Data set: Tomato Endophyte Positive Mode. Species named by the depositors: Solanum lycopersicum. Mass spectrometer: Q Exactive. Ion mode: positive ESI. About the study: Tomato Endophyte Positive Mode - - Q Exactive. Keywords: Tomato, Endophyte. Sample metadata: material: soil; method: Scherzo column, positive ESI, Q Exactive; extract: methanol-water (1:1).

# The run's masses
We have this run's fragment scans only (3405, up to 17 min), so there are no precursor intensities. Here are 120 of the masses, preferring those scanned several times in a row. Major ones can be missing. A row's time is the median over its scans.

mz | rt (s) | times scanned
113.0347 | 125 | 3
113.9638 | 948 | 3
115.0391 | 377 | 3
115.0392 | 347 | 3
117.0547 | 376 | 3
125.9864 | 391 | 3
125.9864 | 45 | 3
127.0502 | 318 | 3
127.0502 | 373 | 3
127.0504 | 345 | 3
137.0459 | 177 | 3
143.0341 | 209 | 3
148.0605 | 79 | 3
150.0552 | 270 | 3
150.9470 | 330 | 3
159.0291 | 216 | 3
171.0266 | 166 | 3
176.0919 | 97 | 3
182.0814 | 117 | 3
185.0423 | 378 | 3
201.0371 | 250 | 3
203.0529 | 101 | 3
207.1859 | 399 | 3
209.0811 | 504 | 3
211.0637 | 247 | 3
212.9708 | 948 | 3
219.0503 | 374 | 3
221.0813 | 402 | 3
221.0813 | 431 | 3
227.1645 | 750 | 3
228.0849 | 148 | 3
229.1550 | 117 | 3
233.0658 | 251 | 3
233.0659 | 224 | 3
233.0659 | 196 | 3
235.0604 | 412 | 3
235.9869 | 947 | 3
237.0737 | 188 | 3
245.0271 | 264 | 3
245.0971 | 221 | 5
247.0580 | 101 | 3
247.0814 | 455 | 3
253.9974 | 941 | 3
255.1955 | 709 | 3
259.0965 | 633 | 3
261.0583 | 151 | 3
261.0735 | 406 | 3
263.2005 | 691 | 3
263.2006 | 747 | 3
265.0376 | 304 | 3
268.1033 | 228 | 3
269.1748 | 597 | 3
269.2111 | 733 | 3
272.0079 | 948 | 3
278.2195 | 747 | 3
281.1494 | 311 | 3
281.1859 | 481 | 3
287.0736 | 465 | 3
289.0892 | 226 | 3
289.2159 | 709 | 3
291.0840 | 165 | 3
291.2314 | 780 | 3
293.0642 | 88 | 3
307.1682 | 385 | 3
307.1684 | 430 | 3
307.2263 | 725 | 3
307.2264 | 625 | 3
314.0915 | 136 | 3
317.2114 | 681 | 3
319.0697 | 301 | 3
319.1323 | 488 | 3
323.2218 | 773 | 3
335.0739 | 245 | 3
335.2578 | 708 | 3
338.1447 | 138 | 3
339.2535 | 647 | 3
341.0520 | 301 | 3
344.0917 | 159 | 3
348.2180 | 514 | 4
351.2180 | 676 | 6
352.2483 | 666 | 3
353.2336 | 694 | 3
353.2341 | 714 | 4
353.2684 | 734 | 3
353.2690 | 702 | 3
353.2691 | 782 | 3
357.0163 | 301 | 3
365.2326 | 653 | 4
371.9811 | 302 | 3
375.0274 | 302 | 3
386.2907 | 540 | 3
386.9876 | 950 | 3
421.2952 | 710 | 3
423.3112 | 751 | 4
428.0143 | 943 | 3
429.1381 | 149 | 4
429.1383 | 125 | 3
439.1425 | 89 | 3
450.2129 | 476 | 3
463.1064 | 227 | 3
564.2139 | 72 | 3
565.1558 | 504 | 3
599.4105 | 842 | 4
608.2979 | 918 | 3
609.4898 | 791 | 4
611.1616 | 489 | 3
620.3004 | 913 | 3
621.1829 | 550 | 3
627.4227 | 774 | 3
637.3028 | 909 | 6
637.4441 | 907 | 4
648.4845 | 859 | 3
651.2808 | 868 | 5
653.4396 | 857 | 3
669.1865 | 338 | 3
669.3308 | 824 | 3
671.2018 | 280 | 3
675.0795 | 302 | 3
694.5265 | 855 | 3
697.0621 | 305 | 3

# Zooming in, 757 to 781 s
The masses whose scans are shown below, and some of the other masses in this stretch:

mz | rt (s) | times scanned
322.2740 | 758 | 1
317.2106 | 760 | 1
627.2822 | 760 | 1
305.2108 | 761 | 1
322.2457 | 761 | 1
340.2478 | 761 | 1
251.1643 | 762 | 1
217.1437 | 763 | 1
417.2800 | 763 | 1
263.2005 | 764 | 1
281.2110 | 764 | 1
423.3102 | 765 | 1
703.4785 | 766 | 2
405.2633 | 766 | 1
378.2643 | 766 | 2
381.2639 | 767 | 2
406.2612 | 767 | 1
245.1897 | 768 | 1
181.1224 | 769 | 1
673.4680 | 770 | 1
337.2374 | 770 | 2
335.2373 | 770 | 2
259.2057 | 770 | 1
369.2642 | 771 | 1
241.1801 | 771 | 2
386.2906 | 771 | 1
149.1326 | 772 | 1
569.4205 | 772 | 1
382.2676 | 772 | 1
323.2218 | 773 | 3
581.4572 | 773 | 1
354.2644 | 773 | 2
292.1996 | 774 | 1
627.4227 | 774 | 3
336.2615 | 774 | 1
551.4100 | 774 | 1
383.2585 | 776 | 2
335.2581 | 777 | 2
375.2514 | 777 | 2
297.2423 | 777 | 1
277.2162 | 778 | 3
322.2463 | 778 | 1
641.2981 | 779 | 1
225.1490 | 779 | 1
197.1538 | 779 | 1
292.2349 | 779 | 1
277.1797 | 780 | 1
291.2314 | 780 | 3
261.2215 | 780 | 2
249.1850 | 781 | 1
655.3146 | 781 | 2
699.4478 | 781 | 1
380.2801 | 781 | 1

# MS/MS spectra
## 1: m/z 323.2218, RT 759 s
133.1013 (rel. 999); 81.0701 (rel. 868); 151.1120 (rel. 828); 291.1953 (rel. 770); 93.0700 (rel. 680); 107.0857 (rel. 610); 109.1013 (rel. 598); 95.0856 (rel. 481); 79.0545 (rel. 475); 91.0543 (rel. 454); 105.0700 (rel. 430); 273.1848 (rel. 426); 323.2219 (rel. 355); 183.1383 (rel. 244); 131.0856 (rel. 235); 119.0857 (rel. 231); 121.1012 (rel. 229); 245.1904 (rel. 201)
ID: A weak lead: FA 18:4;O2 methyl ester, C19H30O4, [M+H]+. Estimated probability 0.51.
Annotated peaks:
79.0545 C6H7+
81.0701 C6H9+
91.0543 C7H7+
93.0700 C7H9+
95.0856 C7H11+
105.0700 C8H9+
107.0857 C8H11+
109.1013 C8H13+
119.0857 C9H11+
121.1012 C9H13+
131.0856 C10H11+
133.1013 C10H13+
151.1120 C10H15O+
183.1383 C11H19O2+
245.1904 C17H25O+ loss of C2H6O3
273.1848 C18H25O2+
291.1953 C18H27O3+ loss of CH4O
323.2219 C19H31O4+ (precursor)

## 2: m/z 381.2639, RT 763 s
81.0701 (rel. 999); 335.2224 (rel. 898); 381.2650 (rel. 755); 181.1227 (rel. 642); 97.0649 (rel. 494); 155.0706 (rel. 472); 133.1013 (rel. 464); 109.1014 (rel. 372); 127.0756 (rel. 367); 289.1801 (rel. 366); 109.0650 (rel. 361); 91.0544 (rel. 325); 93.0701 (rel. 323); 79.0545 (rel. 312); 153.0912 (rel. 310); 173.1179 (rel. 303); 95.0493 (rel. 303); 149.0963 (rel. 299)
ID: Ion formula probably C22H37O5+. Estimated probability 0.81.
Annotated peaks:
79.0545 C6H7+
81.0701 C6H9+
91.0544 C7H7+
93.0701 C7H9+
95.0493 C6H7O+
97.0649 C6H9O+
109.0650 C7H9O+
109.1014 C8H13+
127.0756 C7H11O2+
133.1013 C10H13+
149.0963 C10H13O+
153.0912 C9H13O2+
155.0706 C8H11O3+
173.1179 C9H17O3+
181.1227 C11H17O2+
335.2224 C20H31O4+ loss of C2H6O
381.2650 C22H37O5+ (precursor)

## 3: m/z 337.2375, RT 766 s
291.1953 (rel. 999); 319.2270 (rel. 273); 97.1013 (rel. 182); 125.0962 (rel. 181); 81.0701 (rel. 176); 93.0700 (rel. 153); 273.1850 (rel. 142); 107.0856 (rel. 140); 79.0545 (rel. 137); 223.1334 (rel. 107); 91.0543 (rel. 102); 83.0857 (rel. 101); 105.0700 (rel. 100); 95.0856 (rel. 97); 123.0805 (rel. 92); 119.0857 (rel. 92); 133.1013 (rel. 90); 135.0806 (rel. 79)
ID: The ion is C20H33O4+. Estimated probability 0.99.
Annotated peaks:
79.0545 C6H7+
81.0701 C6H9+
83.0857 C6H11+
91.0543 C7H7+
93.0700 C7H9+
95.0856 C7H11+
97.1013 C7H13+
105.0700 C8H9+
107.0856 C8H11+
119.0857 C9H11+
123.0805 C8H11O+
125.0962 C8H13O+
133.1013 C10H13+
135.0806 C9H11O+
223.1334 C13H19O3+
273.1850 C18H25O2+
291.1953 C18H27O3+ loss of C2H6O
319.2270 C20H31O3+ loss of H2O

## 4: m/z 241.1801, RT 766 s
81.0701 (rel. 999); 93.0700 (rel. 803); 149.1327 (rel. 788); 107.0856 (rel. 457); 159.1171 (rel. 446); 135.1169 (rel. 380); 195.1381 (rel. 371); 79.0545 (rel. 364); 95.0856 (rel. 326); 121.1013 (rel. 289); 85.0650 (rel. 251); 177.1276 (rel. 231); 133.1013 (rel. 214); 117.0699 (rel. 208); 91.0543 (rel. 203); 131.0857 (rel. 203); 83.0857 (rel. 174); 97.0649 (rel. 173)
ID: A weak lead: FA 12:2;O ethyl ester, C14H24O3, [M+H]+. Estimated probability 0.58.
Annotated peaks:
79.0545 C6H7+
81.0701 C6H9+
83.0857 C6H11+
85.0650 C5H9O+
91.0543 C7H7+
93.0700 C7H9+
95.0856 C7H11+
97.0649 C6H9O+
107.0856 C8H11+
117.0699 C9H9+
121.1013 C9H13+
131.0857 C10H11+
135.1169 C10H15+
149.1327 C11H17+ loss of C3H8O3
159.1171 C12H15+
177.1276 C12H17O+
195.1381 C12H19O2+ loss of C2H6O

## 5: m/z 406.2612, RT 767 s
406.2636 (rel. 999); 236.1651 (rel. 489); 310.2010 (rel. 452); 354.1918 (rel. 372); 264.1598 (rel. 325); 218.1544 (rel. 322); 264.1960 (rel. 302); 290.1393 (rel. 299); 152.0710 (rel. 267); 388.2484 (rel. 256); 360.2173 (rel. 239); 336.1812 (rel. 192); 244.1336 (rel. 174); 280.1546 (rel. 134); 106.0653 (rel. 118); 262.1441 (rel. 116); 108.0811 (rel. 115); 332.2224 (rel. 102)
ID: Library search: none. Formula: undetermined. Small ions: 152.0710 C8H10NO2+, 108.0811 C7H10N+, 106.0653 C7H8N+.

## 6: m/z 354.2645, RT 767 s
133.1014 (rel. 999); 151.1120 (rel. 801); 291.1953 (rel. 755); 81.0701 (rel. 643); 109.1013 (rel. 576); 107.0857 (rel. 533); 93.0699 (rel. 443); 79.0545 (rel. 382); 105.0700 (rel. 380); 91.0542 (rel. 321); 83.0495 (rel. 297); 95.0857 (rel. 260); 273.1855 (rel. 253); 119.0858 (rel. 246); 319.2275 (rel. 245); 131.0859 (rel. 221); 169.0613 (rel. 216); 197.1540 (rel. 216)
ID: C20H36NO4+; most likely C20H32O4 as [M+NH4]+. No structure assigned. Estimated probability 0.92. Likely class: Fatty Acyls.
Annotated peaks:
79.0545 C6H7+
81.0701 C6H9+
83.0495 C5H7O+
91.0542 C7H7+
93.0699 C7H9+
95.0857 C7H11+
105.0700 C8H9+
107.0857 C8H11+
109.1013 C8H13+
119.0858 C9H11+
131.0859 C10H11+
133.1014 C10H13+
151.1120 C10H15O+
197.1540 C12H21O2+
273.1855 C18H25O2+
291.1953 C18H27O3+
319.2275 C20H31O3+ loss of H2O + NH3

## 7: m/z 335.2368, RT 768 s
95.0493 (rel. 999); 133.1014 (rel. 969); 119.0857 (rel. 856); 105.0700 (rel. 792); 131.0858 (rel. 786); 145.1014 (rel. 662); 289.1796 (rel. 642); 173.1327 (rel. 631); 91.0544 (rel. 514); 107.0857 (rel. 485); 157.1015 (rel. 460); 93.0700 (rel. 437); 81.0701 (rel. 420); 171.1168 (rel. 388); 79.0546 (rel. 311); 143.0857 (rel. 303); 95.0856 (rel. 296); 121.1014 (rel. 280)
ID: Ion formula probably C24H31O+. Estimated probability 0.59.
Annotated peaks:
79.0546 C6H7+
81.0701 C6H9+
91.0544 C7H7+
93.0700 C7H9+
95.0493 C6H7O+
95.0856 C7H11+
105.0700 C8H9+
107.0857 C8H11+
119.0857 C9H11+
121.1014 C9H13+
131.0858 C10H11+
133.1014 C10H13+
143.0857 C11H11+
145.1014 C11H13+
157.1015 C12H13+
171.1168 C13H15+
173.1327 C13H17+

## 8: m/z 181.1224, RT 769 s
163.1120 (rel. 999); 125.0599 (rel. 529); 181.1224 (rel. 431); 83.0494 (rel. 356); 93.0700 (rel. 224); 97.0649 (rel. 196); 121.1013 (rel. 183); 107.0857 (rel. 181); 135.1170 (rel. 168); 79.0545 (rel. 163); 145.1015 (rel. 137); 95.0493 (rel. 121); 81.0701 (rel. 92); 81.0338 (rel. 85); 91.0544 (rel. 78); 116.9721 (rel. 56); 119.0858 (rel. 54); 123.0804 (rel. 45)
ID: C11H17O2+; most likely C11H16O2 as [M+H]+. No structure assigned. Estimated probability 0.93.
Annotated peaks:
79.0545 C6H7+
81.0338 C5H5O+
81.0701 C6H9+
83.0494 C5H7O+ loss of C6H10O
91.0544 C7H7+ loss of C4H10O2
93.0700 C7H9+ loss of C4H8O2
95.0493 C6H7O+ loss of C5H10O
97.0649 C6H9O+ loss of C5H8O
107.0857 C8H11+ loss of C3H6O2
119.0858 C9H11+ loss of C2H6O2
121.1013 C9H13+ loss of C2H4O2
123.0804 C8H11O+ loss of C3H6O
125.0599 C7H9O2+ loss of C4H8
135.1170 C10H15+ loss of CH2O2
145.1015 C11H13+ loss of 2 H2O
163.1120 C11H15O+ loss of H2O
181.1224 C11H17O2+ (precursor)
Ranked candidates for C11H16O2 [M+H]+:
3-methyl-1-(7-oxabicyclo[2.2.1]heptan-2-yl)but-2-en-1-one, CC(C)=CC(=O)C1CC2CCC1O2: 0.10
2,2-dimethyl-5,6,7,8-tetrahydro-3H-chromen-4-one, CC1(C)CC(=O)C2=C(CCCC2)O1: 0.06
CC(C)=CC(=O)CC1CCCC1=O (in silico): 0.03
not listed: 0.81

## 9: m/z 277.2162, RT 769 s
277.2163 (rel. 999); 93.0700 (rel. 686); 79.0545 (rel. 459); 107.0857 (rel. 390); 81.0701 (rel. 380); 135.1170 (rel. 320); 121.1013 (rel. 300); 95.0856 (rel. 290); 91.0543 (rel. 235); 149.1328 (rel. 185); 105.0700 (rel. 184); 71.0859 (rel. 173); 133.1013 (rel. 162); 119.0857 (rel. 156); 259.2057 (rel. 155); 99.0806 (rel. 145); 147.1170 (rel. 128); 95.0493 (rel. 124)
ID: The ion is C18H29O2+. Estimated probability 1.00.
Annotated peaks:
71.0859 C5H11+
79.0545 C6H7+
81.0701 C6H9+
91.0543 C7H7+
93.0700 C7H9+
95.0493 C6H7O+
95.0856 C7H11+
99.0806 C6H11O+
105.0700 C8H9+
107.0857 C8H11+
119.0857 C9H11+
121.1013 C9H13+
133.1013 C10H13+
135.1170 C10H15+
147.1170 C11H15+
149.1328 C11H17+
259.2057 C18H27O+ loss of H2O
277.2163 C18H29O2+ (precursor)

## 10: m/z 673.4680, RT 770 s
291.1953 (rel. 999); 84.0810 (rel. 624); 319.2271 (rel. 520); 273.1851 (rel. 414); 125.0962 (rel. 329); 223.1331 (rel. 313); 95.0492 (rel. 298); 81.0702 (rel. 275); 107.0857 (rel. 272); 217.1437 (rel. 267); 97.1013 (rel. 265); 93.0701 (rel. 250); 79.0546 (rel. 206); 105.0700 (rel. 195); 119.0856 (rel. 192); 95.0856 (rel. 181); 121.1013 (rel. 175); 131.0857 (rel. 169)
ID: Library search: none. Formula: undetermined. Small ions: 131.0857 C10H11+, 125.0962 C8H13O+, 121.1013 C9H13+, 119.0856 C9H11+, 107.0857 C8H11+, 105.0700 C8H9+, 97.1013 C7H13+, 95.0856 C7H11+, 95.0492 C6H7O+, 93.0701 C7H9+, 84.0810 C5H10N+, 81.0702 C6H9+, 79.0546 C6H7+. Possible markers: 84.0810 (lysine or pipecolate immonium).

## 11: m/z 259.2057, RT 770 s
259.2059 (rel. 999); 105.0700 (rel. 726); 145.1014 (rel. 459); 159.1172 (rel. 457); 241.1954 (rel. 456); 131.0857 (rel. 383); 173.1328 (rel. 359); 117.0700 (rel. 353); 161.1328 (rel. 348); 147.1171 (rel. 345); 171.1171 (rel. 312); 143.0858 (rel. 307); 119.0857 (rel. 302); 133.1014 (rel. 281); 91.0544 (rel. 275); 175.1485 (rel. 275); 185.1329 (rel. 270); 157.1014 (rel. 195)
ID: The ion is C18H27O+. Estimated probability 1.00. Likely class: Fatty Acyls.
Annotated peaks:
91.0544 C7H7+
105.0700 C8H9+
117.0700 C9H9+
119.0857 C9H11+
131.0857 C10H11+
133.1014 C10H13+
143.0858 C11H11+
145.1014 C11H13+
147.1171 C11H15+
157.1014 C12H13+
159.1172 C12H15+
161.1328 C12H17+ loss of C6H10O
171.1171 C13H15+ loss of C5H12O
173.1328 C13H17+ loss of C5H10O
175.1485 C13H19+ loss of C5H8O
185.1329 C14H17+ loss of C4H10O
241.1954 C18H25+ loss of H2O
259.2059 C18H27O+ (precursor)

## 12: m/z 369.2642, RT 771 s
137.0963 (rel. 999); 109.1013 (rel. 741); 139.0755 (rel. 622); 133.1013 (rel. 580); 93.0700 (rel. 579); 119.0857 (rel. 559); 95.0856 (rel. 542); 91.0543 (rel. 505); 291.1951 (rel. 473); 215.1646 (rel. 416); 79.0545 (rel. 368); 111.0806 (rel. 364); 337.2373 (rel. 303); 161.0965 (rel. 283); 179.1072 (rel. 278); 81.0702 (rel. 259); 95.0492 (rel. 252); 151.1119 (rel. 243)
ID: C21H37O5+; most likely C21H36O5 as [M+H]+. No structure assigned. Estimated probability 0.80.
Annotated peaks:
79.0545 C6H7+
81.0702 C6H9+
91.0543 C7H7+
93.0700 C7H9+
95.0492 C6H7O+
95.0856 C7H11+
109.1013 C8H13+
111.0806 C7H11O+
119.0857 C9H11+
133.1013 C10H13+
137.0963 C9H13O+
139.0755 C8H11O2+
151.1119 C10H15O+
161.0965 C11H13O+
179.1072 C11H15O2+
215.1646 C12H23O3+
291.1951 C18H27O3+
337.2373 C20H33O4+ loss of CH4O

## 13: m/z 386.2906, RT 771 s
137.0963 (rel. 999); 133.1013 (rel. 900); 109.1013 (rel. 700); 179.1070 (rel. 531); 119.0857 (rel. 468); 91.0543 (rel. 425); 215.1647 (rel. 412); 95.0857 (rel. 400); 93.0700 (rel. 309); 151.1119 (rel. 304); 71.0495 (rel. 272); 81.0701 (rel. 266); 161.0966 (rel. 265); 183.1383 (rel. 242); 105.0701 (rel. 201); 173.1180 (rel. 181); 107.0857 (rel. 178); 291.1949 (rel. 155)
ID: Appears at about the same time as scan 12, and the two masses fit one molecule, C21H36O5, as [M+H]+ there and [M+NH4]+ here. That would make the ion C21H40NO5+.
Annotated peaks:
71.0495 C4H7O+
81.0701 C6H9+
91.0543 C7H7+
93.0700 C7H9+
95.0857 C7H11+
105.0701 C8H9+
107.0857 C8H11+
109.1013 C8H13+
119.0857 C9H11+
133.1013 C10H13+
137.0963 C9H13O+
151.1119 C10H15O+
161.0966 C11H13O+
173.1180 C9H17O3+
179.1070 C11H15O2+
183.1383 C11H19O2+
215.1647 C12H23O3+
291.1949 C18H27O3+

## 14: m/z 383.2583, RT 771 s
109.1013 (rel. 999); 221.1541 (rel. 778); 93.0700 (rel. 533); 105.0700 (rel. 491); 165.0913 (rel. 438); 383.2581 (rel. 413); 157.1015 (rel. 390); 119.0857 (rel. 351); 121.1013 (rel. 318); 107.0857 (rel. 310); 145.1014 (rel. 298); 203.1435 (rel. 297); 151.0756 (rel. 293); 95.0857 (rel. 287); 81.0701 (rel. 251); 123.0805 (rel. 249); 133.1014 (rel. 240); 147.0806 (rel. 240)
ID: C25H35O3+; most likely C25H34O3 as [M+H]+. No structure assigned. Estimated probability 0.73.
Annotated peaks:
81.0701 C6H9+
93.0700 C7H9+
95.0857 C7H11+
105.0700 C8H9+
107.0857 C8H11+
109.1013 C8H13+
119.0857 C9H11+
121.1013 C9H13+
123.0805 C8H11O+
133.1014 C10H13+
145.1014 C11H13+
147.0806 C10H11O+
151.0756 C9H11O2+
157.1015 C12H13+
165.0913 C10H13O2+
203.1435 C14H19O+
221.1541 C14H21O2+
383.2581 C25H35O3+ (precursor)
Ranked candidates for C25H34O3 [M+H]+:
5,6-epoxy-3-hydroxy-5,6-dihydro-12'-apo-beta-caroten-12'-al, CC(C=O)=CC=CC=C(C)C=CC=C(C)C=CC12OC1(C)CC(O)CC2(C)C: 0.25
CC(C=O)=CC=CC=C(C)C=CC=C(C)C=C=C1C(C)(C)CC(O)CC1(C)O: 0.04
CC(C=CC=C(C)C=CC1=C(C)C(=O)C(O)CC1(C)C)=CC=CC=C(C)CO (in silico): 0.03
not listed: 0.68

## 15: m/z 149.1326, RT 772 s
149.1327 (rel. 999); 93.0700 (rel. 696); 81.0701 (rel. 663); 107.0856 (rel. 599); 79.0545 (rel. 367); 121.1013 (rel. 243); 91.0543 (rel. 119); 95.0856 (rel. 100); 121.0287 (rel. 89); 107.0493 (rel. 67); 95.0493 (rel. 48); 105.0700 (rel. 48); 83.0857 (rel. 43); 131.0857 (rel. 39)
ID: The ion is C11H17+. Estimated probability 1.00.
Annotated peaks:
79.0545 C6H7+ loss of C5H10
81.0701 C6H9+ loss of C5H8
83.0857 C6H11+ loss of C5H6
91.0543 C7H7+ loss of C4H10
93.0700 C7H9+ loss of C4H8
95.0856 C7H11+ loss of C4H6
105.0700 C8H9+ loss of C3H8
107.0856 C8H11+ loss of C3H6
121.1013 C9H13+ loss of C2H4
149.1327 C11H17+ (precursor)

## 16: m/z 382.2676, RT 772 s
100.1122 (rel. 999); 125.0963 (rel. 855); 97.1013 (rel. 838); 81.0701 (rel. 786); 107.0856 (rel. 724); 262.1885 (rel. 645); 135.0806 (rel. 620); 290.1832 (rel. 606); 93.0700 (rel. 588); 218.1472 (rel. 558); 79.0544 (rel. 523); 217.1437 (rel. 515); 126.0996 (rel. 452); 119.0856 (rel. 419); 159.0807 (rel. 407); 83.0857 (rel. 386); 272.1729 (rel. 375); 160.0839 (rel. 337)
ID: Ion formula probably C22H37O5+. What was isolated is the M+1 isotope of that ion. Estimated probability 0.51.

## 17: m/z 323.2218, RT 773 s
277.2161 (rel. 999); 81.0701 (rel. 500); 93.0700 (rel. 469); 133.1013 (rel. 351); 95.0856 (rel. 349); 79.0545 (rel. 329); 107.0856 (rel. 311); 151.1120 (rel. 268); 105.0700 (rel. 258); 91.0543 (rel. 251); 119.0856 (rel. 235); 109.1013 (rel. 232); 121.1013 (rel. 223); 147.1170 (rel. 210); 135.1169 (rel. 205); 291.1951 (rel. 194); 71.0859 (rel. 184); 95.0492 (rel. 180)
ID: Level 3: related to FA 18:3;O, with +CO (+27.9949 Da). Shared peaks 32, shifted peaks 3. Likely C19H30O4, observed as [M+H]+. The link is tentative.
Annotated peaks:
71.0859 C5H11+
79.0545 C6H7+
81.0701 C6H9+
91.0543 C7H7+
93.0700 C7H9+
95.0492 C6H7O+
95.0856 C7H11+
105.0700 C8H9+
107.0856 C8H11+
109.1013 C8H13+
119.0856 C9H11+
121.1013 C9H13+
133.1013 C10H13+
135.1169 C10H15+
147.1170 C11H15+
151.1120 C10H15O+
277.2161 C18H29O2+ loss of CH2O2

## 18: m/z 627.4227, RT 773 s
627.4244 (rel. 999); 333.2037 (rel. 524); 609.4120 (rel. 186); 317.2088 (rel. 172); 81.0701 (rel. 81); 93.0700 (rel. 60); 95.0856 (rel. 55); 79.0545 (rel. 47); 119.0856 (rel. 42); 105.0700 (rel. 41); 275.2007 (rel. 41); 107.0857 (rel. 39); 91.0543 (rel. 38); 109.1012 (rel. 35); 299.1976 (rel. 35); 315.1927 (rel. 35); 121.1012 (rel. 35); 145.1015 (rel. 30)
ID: C36H60NaO7+; most likely C36H60O7 as [M+Na]+. No structure assigned. Estimated probability 0.98.
Annotated peaks:
79.0545 C6H7+
81.0701 C6H9+
91.0543 C7H7+
93.0700 C7H9+
95.0856 C7H11+
105.0700 C8H9+
107.0857 C8H11+
109.1012 C8H13+
119.0856 C9H11+
121.1012 C9H13+
145.1015 C11H13+
275.2007 C18H27O2+
299.1976 C18H28NaO2+
315.1927 C18H28NaO3+
317.2088 C18H30NaO3+
333.2037 C18H30NaO4+
609.4120 C36H58NaO6+ loss of H2O
627.4244 C36H60NaO7+ (precursor)

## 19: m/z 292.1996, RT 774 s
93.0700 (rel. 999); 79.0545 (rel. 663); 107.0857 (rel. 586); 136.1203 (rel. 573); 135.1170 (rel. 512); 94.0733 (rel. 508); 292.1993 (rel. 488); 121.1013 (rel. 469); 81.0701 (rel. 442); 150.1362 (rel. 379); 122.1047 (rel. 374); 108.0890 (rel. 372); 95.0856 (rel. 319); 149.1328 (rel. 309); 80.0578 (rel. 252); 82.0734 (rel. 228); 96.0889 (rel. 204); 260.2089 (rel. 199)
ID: The ion is C18H27O3+. What was isolated is the M+1 isotope of that ion. Estimated probability 0.95.

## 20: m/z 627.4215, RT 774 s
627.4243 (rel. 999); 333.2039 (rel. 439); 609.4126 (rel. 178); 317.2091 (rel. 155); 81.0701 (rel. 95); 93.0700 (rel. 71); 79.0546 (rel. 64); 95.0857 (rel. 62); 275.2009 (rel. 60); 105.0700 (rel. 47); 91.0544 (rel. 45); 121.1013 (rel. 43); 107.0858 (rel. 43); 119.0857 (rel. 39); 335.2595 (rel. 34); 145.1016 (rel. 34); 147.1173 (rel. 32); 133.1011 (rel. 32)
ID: C36H60NaO7+; most likely C36H60O7 as [M+Na]+. No structure assigned. Estimated probability 0.98.
Annotated peaks:
79.0546 C6H7+
81.0701 C6H9+
91.0544 C7H7+
93.0700 C7H9+
95.0857 C7H11+
105.0700 C8H9+
107.0858 C8H11+
119.0857 C9H11+
121.1013 C9H13+
133.1011 C10H13+
145.1016 C11H13+
147.1173 C11H15+
275.2009 C18H27O2+
317.2091 C18H30NaO3+
333.2039 C18H30NaO4+
335.2595 C21H35O3+
609.4126 C36H58NaO6+ loss of H2O
627.4243 C36H60NaO7+ (precursor)

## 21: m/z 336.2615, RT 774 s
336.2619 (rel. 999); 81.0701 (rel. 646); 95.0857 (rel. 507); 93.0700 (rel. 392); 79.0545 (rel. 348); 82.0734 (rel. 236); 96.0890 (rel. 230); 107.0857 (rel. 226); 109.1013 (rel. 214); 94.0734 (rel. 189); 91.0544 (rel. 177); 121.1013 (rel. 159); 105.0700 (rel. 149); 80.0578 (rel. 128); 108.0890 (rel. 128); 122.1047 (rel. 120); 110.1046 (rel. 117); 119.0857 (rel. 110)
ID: The ion is C21H35O3+. What was isolated is the M+1 isotope of that ion. Estimated probability 0.98.

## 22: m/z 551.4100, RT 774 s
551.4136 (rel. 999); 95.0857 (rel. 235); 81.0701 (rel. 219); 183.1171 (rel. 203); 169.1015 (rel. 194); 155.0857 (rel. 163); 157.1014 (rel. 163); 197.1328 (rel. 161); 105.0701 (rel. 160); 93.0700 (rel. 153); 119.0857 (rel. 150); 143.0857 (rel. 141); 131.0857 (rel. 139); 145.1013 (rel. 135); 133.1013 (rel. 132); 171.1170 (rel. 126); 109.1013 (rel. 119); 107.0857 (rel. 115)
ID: Ion formula probably C36H55O4+. Estimated probability 0.83.
Annotated peaks:
81.0701 C6H9+
93.0700 C7H9+
95.0857 C7H11+
105.0701 C8H9+
107.0857 C8H11+
109.1013 C8H13+
119.0857 C9H11+
131.0857 C10H11+
133.1013 C10H13+
143.0857 C11H11+
145.1013 C11H13+
155.0857 C12H11+
157.1014 C12H13+
169.1015 C13H13+
171.1170 C13H15+
183.1171 C14H15+
197.1328 C15H17+
551.4136 C36H55O4+ (precursor)

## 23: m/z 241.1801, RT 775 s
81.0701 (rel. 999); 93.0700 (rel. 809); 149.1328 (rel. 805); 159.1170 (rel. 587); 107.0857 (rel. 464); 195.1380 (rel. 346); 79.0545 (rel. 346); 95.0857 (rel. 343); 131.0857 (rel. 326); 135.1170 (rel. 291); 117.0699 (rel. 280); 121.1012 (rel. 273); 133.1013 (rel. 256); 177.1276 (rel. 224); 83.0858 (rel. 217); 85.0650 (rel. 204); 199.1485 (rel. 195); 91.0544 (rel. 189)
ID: A weak lead: FA 12:2;O ethyl ester, C14H24O3, [M+H]+. Estimated probability 0.58.
Annotated peaks:
79.0545 C6H7+
81.0701 C6H9+
83.0858 C6H11+
85.0650 C5H9O+
91.0544 C7H7+
93.0700 C7H9+
95.0857 C7H11+
107.0857 C8H11+
117.0699 C9H9+
121.1012 C9H13+
131.0857 C10H11+
135.1170 C10H15+
149.1328 C11H17+ loss of C3H8O3
159.1170 C12H15+
177.1276 C12H17O+
195.1380 C12H19O2+ loss of C2H6O

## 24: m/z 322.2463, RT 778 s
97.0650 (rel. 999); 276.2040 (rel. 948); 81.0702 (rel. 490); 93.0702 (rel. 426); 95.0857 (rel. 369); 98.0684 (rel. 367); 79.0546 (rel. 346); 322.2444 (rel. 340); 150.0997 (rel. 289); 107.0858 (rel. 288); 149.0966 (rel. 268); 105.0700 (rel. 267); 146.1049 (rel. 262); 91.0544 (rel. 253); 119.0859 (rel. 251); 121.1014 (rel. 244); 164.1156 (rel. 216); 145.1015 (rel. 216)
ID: C20H33O3+; most likely C20H32O3 as [M+H]+. No structure assigned. What was isolated is the M+1 isotope of that ion. Estimated probability 0.71.

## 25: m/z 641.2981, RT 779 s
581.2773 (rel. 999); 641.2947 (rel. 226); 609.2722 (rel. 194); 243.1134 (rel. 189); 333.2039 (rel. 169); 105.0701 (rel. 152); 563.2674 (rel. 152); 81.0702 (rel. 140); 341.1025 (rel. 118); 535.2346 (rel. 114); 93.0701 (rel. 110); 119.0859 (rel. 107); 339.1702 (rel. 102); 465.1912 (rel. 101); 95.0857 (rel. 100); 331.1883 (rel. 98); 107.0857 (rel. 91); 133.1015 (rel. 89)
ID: C36H41N4O7+; most likely C36H40N4O7 as [M+H]+. No structure assigned. Estimated probability 0.93. Likely class: Tetrapyrroles and derivatives.
Annotated peaks:
81.0702 C6H9+
93.0701 C7H9+
95.0857 C7H11+
105.0701 C8H9+
107.0857 C8H11+
119.0859 C9H11+
133.1015 C10H13+
243.1134 C14H15N2O2+
331.1883 C15H27N2O6+
333.2039 C15H29N2O6+
339.1702 C20H23N2O3+
535.2346 C32H31N4O4+
563.2674 C34H35N4O4+ loss of C2H6O3
581.2773 C34H37N4O5+ loss of C2H4O2
609.2722 C35H37N4O6+ loss of CH4O
641.2947 C36H41N4O7+ (precursor)

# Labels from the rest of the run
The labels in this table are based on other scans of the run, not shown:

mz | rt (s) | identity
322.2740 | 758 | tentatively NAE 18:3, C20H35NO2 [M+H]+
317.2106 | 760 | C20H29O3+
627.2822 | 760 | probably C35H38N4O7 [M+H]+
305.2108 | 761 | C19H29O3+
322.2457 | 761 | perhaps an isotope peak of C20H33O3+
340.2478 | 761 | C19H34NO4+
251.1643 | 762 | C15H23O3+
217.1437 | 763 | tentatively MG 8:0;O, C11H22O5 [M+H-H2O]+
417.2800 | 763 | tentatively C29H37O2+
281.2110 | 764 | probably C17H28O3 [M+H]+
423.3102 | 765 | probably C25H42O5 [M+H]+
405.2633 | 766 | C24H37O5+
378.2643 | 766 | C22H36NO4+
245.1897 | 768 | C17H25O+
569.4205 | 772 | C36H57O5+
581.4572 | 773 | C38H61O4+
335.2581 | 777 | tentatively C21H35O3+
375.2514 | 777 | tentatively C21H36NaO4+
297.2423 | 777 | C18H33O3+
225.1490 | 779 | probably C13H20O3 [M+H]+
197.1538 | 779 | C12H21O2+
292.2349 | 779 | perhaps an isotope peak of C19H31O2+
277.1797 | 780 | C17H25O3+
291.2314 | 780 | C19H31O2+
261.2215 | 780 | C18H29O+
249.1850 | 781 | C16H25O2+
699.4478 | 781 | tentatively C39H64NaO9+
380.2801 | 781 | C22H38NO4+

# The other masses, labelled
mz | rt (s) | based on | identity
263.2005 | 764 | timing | probably [M+H-H2O]+ of the molecule that gives 281.2110 (C17H28O3)
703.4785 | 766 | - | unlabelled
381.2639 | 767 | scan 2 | tentatively C22H37O5+
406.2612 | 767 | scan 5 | unlabelled
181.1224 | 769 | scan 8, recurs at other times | probably C11H16O2 [M+H]+ (perhaps background, or a peak's tail)
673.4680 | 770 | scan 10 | unlabelled
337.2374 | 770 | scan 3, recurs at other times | C20H33O4+ (perhaps background, or a peak's tail)
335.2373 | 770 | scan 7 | tentatively C24H31O+
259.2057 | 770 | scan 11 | C18H27O+
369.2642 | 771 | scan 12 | probably C21H36O5 [M+H]+
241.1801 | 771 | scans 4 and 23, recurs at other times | tentatively FA 12:2;O ethyl ester, C14H24O3 [M+H]+ (perhaps background, or a peak's tail)
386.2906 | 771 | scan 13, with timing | probably [M+NH4]+ of the molecule that gives 369.2642 (C21H36O5)
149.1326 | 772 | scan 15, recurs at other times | C11H17+ (perhaps background, or a peak's tail)
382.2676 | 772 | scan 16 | perhaps an isotope peak of C22H37O5+
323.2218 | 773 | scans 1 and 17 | tentatively FA 18:4;O2 methyl ester, C19H30O4 [M+H]+
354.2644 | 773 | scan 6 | probably C20H32O4 [M+NH4]+
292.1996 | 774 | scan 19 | perhaps an isotope peak of C18H27O3+
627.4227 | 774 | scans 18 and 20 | probably C36H60O7 [M+Na]+
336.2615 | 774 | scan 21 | perhaps an isotope peak of C21H35O3+
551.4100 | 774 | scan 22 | tentatively C36H55O4+
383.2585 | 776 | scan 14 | probably C25H34O3 [M+H]+
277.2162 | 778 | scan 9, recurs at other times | C18H29O2+ (perhaps background, or a peak's tail)
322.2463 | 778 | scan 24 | perhaps an isotope peak of C20H33O3+
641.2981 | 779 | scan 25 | probably C36H40N4O7 [M+H]+
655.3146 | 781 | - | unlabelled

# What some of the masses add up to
- At 764 s, 2 masses probably come from one molecule, C17H28O3: 281.2110 [M+H]+ and 263.2005 [M+H-H2O]+.
- At 771 s, 2 masses probably come from one molecule, C21H36O5: 369.2642 [M+H]+ and 386.2906 [M+NH4]+.